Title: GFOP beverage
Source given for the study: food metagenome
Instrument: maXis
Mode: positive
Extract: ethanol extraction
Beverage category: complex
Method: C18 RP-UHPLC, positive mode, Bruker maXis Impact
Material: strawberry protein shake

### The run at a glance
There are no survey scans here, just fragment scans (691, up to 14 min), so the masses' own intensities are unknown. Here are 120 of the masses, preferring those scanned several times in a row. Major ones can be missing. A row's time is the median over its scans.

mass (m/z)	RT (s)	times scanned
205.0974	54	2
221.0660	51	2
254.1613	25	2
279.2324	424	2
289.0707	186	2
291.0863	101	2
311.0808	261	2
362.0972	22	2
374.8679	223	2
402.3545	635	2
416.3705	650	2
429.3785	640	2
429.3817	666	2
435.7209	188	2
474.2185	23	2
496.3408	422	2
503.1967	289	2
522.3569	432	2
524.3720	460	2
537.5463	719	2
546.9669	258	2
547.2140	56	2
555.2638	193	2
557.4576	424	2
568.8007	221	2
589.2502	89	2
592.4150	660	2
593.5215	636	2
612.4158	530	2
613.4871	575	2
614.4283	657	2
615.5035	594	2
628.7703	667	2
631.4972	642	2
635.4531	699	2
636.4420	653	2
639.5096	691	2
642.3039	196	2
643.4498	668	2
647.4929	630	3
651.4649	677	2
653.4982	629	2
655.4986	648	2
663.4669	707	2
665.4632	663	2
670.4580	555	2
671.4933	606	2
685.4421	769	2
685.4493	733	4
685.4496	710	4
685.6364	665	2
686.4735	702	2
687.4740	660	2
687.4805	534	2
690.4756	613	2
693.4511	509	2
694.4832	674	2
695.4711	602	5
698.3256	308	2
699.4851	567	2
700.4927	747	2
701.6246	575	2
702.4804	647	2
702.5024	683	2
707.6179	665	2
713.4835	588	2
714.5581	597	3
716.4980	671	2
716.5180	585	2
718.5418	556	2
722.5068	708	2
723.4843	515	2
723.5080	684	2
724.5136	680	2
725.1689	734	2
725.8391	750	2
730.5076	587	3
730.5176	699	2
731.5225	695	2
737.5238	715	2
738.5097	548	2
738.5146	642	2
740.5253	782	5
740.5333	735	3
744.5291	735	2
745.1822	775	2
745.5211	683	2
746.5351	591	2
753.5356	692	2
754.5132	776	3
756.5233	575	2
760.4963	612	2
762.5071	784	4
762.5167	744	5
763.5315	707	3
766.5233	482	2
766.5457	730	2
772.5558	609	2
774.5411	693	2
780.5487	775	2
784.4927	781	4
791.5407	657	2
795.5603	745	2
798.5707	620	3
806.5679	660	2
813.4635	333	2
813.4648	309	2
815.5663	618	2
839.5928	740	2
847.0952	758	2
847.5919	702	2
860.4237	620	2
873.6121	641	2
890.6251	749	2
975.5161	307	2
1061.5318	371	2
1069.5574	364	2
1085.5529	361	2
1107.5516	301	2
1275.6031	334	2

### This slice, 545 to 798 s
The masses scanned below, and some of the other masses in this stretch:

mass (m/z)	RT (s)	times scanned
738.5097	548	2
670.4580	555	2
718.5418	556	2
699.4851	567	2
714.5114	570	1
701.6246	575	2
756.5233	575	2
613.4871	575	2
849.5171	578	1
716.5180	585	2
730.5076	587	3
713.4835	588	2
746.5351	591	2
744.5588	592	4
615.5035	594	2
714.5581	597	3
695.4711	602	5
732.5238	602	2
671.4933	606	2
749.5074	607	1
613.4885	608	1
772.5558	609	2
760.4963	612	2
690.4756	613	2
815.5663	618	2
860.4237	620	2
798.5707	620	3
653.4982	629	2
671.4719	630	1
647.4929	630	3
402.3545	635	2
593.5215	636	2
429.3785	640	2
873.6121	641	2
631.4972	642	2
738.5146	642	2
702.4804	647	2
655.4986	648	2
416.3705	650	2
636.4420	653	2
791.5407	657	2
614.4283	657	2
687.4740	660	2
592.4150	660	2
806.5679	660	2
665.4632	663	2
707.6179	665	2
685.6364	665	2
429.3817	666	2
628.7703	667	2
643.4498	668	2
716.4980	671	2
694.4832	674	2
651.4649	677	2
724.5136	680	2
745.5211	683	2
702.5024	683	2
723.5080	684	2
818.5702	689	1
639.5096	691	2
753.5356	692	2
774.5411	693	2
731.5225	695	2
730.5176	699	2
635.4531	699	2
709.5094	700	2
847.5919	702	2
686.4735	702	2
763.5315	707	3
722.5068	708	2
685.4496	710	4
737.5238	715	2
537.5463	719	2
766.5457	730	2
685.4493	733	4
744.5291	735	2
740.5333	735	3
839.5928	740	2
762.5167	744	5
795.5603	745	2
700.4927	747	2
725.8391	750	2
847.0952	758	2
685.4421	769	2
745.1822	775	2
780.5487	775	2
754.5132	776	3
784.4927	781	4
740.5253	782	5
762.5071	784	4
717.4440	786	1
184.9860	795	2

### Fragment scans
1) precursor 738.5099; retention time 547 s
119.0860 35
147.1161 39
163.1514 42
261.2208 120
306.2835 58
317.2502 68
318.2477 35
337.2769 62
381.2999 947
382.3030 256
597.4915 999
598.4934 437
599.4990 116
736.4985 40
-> Fragments are those of a phosphatidylethanolamine. Mass fits PE 36:5, C41H72NO8P, as [M+H]+.
Peaks:
261.2208 C18H29O+
381.2999 C23H41O4+
597.4915 C39H65O4+

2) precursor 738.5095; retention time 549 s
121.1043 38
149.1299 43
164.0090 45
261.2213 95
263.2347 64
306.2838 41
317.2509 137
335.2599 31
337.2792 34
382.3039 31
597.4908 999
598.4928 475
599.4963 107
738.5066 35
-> Ion formula probably C39H74NNaO8P+. A better scan would help confirm this.
Peaks:
164.0090 C2H8NNaO4P+
261.2213 C18H29O+
263.2347 C16H32NaO+
738.5066 C39H74NNaO8P+ precursor

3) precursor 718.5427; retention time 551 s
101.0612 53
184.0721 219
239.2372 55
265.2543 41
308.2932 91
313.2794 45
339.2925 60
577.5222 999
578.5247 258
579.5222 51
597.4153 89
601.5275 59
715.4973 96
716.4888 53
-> Ion formula probably C39H77NO8P+. A better scan would help confirm this.
Peaks:
239.2372 C16H31O+
265.2543 C18H33O+
577.5222 C37H69O4+

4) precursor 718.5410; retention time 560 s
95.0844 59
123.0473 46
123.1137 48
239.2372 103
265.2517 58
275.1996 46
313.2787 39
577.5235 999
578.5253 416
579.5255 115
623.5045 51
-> Level 3: PE 34:1 | C39H76NO8P | [M+H]+.
Peaks:
239.2372 C16H31O+
265.2517 C18H33O+
275.1996 C18H27O2+
577.5235 C37H69O4+
623.5045 C34H72O7P+ (loss of C5H5NO)

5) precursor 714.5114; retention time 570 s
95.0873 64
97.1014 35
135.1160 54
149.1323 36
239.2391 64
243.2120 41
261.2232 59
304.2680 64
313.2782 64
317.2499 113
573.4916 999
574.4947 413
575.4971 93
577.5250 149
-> Lipid: PE 34:3 (C39H72NO8P, [M+H]+).
Peaks:
243.2120 C18H27+
261.2232 C18H29O+
317.2499 C21H33O2+
573.4916 C37H65O4+

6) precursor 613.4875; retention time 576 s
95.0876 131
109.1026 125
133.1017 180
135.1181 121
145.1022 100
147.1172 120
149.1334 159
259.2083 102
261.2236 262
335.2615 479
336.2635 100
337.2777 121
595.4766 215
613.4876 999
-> Losses from the precursor: H2O to 595.4766. Fragments with one fitting formula: 149.1334 C11H17+, 147.1172 C11H15+, 145.1022 C11H13+, 133.1017 C10H13+.

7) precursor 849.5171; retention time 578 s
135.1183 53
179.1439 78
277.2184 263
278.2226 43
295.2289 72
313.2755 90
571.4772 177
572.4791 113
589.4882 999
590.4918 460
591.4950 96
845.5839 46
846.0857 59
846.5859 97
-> Ion C43H78O14P+, likely [M+H]+ of C43H77O14P; structure open. Class: Glycerophospholipids.
Peaks:
179.1439 C12H19O+
295.2289 C18H31O3+
313.2755 C19H37O3+
572.4791 C37H64O4+•

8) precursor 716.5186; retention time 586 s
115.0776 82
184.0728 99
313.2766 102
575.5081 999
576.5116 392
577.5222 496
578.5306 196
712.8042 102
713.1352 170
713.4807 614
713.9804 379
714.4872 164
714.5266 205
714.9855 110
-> Ion C39H75NO8P+, likely [M+H]+ of C39H74NO8P; structure open. A better scan would help confirm this.
Peaks:
184.0728 C5H15NO4P+
313.2766 C22H35N+•
577.5222 C37H69O4+

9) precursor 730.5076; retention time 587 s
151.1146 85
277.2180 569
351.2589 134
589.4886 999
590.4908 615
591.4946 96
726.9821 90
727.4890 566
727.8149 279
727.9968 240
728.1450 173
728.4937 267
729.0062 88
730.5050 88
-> Losses from the precursor: C2H8NO4P to 589.4886.

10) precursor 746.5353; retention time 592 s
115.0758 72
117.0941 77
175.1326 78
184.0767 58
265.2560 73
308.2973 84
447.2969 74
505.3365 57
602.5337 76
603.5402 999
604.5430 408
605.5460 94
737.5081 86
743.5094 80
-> Fragments with one fitting formula: 115.0758 C6H11O2+.

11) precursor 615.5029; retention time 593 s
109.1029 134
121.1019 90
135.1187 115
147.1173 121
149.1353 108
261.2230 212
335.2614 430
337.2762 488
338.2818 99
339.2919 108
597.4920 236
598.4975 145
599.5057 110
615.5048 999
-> Losses from the precursor: H2O to 597.4920. Fragments with one fitting formula: 147.1173 C11H15+, 121.1019 C9H13+.

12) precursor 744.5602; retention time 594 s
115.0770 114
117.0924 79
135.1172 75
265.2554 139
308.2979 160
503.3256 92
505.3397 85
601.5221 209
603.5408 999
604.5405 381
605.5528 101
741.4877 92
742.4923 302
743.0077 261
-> Losses from the precursor: C2H8NO4P to 603.5408. Fragments with one fitting formula: 135.1172 C10H15+.

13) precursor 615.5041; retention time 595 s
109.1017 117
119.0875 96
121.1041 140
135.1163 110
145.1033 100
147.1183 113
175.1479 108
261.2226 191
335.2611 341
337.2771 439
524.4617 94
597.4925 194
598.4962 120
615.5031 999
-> Losses from the precursor: H2O to 597.4925. Fragments with one fitting formula: 135.1163 C10H15+, 109.1017 C8H13+.

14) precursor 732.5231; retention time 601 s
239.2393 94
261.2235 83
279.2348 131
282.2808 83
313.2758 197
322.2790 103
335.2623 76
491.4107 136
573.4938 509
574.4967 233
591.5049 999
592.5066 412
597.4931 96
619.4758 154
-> Composition C39H75NO9P+; not identified further.

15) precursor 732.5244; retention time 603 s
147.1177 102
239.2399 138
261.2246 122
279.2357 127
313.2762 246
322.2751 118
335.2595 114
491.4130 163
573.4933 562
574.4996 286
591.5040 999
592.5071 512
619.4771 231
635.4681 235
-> Losses from the precursor: C2H8NO4P to 591.5040. Fragments with one fitting formula: 147.1177 C11H15+.

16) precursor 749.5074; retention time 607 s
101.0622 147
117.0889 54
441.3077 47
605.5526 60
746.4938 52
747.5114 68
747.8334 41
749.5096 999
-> Ion formula probably C41H75NaO8P+. This ion alone may not settle the call.

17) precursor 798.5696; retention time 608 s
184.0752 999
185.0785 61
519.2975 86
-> Ion C44H81NO9P+, likely [M+H]+ of C44H80NO9P; structure open. Class: Glycerophospholipids.
Peaks:
184.0752 C12H10NO+

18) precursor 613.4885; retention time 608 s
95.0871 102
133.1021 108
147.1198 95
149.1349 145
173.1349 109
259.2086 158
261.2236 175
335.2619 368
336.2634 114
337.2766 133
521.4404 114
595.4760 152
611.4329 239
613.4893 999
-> Fragments with one fitting formula: 133.1021 C10H13+.

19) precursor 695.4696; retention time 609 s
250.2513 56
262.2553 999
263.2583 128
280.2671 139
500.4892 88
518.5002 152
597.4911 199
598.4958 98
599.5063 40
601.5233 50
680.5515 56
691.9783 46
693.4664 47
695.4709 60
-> Ion formula probably C39H68O8P+. A better scan would help confirm this. Some main peaks are unassigned, so the spectrum may be mixed.

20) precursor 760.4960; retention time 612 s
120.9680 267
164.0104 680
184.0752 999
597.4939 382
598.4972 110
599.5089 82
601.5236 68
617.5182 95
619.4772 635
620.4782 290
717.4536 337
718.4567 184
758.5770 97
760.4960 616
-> The ion is best explained as C43H71NO8P+.
Peaks:
120.9680 C2H2O4P+
164.0104 C4H7NO4P+
184.0752 C12H10NO+
597.4939 C42H63NO+•
619.4772 C37H66NO4P+•
717.4536 C41H66O8P+ (loss of C2H5N)
718.4567 C41H67O8P+•
760.4960 C43H71NO8P+ precursor

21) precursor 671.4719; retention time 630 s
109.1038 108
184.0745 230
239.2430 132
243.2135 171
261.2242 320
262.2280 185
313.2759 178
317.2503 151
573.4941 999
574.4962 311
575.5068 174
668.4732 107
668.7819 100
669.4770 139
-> Losses from the precursor: H3PO4 to 573.4941.

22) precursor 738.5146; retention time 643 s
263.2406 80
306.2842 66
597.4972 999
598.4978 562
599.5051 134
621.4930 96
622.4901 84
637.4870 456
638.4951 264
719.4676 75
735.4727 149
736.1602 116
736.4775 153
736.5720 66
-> Losses from the precursor: C2H8NO4P to 597.4972. Candidate ion formulas, none certain: C41H72NO10+ 0.43.

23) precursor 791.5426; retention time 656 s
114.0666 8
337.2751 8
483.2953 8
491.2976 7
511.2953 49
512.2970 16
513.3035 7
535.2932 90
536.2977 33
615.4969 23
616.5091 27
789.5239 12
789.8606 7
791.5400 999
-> Ion formula probably C44H80KO9+. This ion alone may not settle the call.

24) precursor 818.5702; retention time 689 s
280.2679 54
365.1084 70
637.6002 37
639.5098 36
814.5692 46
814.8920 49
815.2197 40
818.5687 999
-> Ion formula probably C47H81NO8P+.

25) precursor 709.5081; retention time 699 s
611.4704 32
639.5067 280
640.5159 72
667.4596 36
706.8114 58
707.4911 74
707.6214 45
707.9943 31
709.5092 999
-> Ion formula probably C46H71NaO2P+.
Peaks:
667.4596 C43H65NaO2P+ (loss of C3H6)
709.5092 C46H71NaO2P+ precursor

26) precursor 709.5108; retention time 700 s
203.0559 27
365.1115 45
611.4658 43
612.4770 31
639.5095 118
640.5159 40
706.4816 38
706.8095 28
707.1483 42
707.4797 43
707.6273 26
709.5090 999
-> Ion formula probably C46H71NaO2P+. A better scan would help confirm this.

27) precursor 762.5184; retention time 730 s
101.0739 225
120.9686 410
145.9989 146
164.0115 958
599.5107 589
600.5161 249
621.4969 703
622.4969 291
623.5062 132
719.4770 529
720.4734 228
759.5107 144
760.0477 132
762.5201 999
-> Losses from the precursor: C3H6 to 720.4734, C2H8NO4P to 621.4969.

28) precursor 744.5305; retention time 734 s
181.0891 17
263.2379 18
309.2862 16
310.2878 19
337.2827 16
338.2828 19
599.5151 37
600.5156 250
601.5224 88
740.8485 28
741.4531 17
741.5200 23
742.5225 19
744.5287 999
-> Candidate ion formulas, none certain: C44H75NO6P+ 0.10.

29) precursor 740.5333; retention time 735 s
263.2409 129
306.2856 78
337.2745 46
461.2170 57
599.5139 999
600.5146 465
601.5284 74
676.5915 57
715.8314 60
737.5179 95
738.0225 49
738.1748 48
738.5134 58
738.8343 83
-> Losses from the precursor: C2H8NO4P to 599.5139. Candidate ion formulas, none certain: C41H74NO10+ 0.30.

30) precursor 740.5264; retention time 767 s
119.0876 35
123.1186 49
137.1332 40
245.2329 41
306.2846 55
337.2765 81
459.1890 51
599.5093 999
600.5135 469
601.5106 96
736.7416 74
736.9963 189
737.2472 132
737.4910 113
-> [M+H]+ of PE 36:4, C41H74NO8P (rule-based lipid annotation).
Peaks:
137.1332 C10H17+

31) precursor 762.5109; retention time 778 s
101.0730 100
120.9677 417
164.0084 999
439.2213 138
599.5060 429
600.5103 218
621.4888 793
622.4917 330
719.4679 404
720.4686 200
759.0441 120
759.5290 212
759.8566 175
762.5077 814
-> Comes out with scan 30, and together they fit one molecule, C41H74NO8P, as [M+H]+ there and [M+Na]+ here. The ion is then C41H74NNaO8P+.
Peaks:
164.0084 C2H8NNaO4P+
599.5060 C39H67O4+
762.5077 C41H74NNaO8P+ precursor

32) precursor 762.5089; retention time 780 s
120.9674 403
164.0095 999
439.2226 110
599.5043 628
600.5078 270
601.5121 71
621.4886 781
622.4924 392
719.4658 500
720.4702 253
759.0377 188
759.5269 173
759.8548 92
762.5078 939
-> This mass peaks at the same time as that of scan 30, and together they fit one molecule, C41H74NO8P, as [M+H]+ there and [M+Na]+ here. So this ion is probably C41H74NNaO8P+.
Peaks:
164.0095 C2H8NNaO4P+
439.2226 C21H37NaO6P+
622.4924 C35H70NNaO4P+
719.4658 C39H69NaO8P+ (loss of C2H5N)
720.4702 C39H70NaO8P+•
762.5078 C41H74NNaO8P+ precursor

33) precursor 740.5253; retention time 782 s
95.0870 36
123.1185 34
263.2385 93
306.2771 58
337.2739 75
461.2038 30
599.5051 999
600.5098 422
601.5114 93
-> PE 36:4, C41H74NO8P, [M+H]+; phosphatidylethanolamine by its class-specific fragments.
Peaks:
263.2385 C18H31O+
337.2739 C21H37O3+
599.5051 C39H67O4+

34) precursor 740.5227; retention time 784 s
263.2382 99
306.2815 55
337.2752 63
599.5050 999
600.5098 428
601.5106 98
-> PE 36:4, C41H74NO8P, [M+H]+; phosphatidylethanolamine by its class-specific fragments.
Peaks:
263.2382 C18H31O+
306.2815 C20H36NO+
337.2752 C21H37O3+
599.5050 C39H67O4+

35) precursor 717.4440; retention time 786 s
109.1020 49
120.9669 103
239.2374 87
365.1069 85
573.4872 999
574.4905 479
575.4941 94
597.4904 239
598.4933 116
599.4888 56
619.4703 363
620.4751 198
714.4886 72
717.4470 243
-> Composition C39H67NaO8P+; not identified further.

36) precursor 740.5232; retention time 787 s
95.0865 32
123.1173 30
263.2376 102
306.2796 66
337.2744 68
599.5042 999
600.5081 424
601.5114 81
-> PE 36:4, C41H74NO8P, [M+H]+; phosphatidylethanolamine by its class-specific fragments.
Peaks:
263.2376 C18H31O+
306.2796 C20H36NO+
337.2744 C21H37O3+
599.5042 C39H67O4+

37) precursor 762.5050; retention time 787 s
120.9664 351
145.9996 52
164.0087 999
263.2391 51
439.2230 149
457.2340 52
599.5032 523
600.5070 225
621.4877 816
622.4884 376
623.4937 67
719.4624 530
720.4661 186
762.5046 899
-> This mass peaks at the same time as that of scan 30, and the two masses fit one molecule, C41H74NO8P, as [M+H]+ there and [M+Na]+ here. So this ion is probably C41H74NNaO8P+.
Peaks:
145.9996 C4H5NO3P+
164.0087 C2H8NNaO4P+
719.4624 C39H69NaO8P+ (loss of C2H5N)
762.5046 C41H74NNaO8P+ precursor

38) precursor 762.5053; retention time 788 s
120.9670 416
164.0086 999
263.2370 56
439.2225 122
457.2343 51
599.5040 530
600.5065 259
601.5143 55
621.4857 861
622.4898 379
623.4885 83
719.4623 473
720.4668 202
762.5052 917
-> This mass peaks at the same time as that of scan 30, and together they fit one molecule, C41H74NO8P, as [M+H]+ there and [M+Na]+ here. So this ion is probably C41H74NNaO8P+.
Peaks:
164.0086 C2H8NNaO4P+
263.2370 C18H31O+
439.2225 C21H37NaO6P+
621.4857 C39H66NaO4+
719.4623 C39H69NaO8P+ (loss of C2H5N)
762.5052 C41H74NNaO8P+ precursor

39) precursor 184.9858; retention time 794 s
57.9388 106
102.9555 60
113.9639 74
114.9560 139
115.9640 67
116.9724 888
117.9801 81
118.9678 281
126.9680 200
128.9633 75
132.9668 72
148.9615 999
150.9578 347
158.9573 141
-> Likely inorganic or metal-containing ion.

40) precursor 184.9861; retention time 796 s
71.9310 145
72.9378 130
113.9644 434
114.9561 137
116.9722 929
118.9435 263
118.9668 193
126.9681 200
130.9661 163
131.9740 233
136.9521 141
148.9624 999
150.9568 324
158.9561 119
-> Likely inorganic or metal-containing ion.

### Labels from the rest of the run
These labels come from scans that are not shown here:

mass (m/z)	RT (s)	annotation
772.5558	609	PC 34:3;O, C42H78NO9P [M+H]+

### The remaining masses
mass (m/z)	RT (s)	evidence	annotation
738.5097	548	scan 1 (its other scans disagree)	PE 36:5, C41H72NO8P [M+H]+
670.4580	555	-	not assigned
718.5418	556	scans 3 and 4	PE 34:1, C39H76NO8P [M+H]+
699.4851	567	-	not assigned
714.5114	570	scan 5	PE 34:3, C39H72NO8P [M+H]+
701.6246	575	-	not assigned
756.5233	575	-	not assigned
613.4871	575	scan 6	not assigned
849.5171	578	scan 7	probably C43H77O14P [M+H]+
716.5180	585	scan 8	probably C39H74NO8P [M+H]+
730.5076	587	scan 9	not assigned
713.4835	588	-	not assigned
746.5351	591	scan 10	not assigned
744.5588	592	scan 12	not assigned
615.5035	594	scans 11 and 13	not assigned
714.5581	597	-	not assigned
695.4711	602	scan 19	tentatively C39H68O8P+ (the spectrum may be mixed)
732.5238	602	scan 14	probably C39H75NO9P+
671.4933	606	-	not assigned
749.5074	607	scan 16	tentatively C41H75NaO8P+
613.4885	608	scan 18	not assigned
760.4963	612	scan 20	C43H71NO8P+
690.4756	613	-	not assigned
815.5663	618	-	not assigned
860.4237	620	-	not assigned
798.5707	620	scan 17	probably C44H80NO9P [M+H]+
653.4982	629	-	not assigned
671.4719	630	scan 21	not assigned
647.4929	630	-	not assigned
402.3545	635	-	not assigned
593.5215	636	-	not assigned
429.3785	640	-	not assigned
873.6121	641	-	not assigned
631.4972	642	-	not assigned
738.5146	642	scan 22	not assigned
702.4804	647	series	likely an ethoxylated polymer, one of a series 44.026 Da apart in neutral mass
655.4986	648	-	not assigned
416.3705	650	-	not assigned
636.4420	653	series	likely an ethoxylated polymer, one of a series 44.026 Da apart in neutral mass
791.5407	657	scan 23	tentatively C44H80KO9+
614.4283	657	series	likely an ethoxylated polymer, one of a series 44.026 Da apart in neutral mass
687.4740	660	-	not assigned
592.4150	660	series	likely an ethoxylated polymer, one of a series 44.026 Da apart in neutral mass
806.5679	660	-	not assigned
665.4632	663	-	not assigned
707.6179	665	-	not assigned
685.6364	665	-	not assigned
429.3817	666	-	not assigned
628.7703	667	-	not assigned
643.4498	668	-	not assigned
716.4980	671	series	likely an ethoxylated polymer, one of a series 44.026 Da apart in neutral mass
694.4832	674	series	likely an ethoxylated polymer, one of a series 44.026 Da apart in neutral mass
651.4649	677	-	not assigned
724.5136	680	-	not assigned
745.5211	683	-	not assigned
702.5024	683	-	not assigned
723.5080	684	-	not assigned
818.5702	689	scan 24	tentatively C47H81NO8P+
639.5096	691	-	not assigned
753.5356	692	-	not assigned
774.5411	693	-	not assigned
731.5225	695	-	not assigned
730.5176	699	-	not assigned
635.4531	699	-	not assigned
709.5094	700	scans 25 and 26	tentatively C46H71NaO2P+
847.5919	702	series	likely an ethoxylated polymer, one of a series 44.026 Da apart in neutral mass
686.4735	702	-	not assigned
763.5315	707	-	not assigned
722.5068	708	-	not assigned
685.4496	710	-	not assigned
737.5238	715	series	likely an ethoxylated polymer, one of a series 44.026 Da apart in neutral mass
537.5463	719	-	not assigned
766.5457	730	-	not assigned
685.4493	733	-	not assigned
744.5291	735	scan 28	not assigned
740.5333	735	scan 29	not assigned
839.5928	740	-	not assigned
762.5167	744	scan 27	not assigned
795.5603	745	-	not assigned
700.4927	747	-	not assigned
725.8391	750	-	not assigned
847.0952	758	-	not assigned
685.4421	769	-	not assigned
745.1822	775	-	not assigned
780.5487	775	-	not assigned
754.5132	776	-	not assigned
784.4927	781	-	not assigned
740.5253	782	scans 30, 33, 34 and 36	PE 36:4, C41H74NO8P [M+H]+
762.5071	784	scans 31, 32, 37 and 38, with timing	probably [M+Na]+ of the molecule that gives 740.5253 (PE 36:4)
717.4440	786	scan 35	probably C39H67NaO8P+
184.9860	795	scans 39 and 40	probably an inorganic or metal-containing ion

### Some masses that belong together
- At 782 s, 2 masses probably come from one molecule, PE 36:4 (C41H74NO8P): 740.5253 [M+H]+ and 762.5071 [M+Na]+.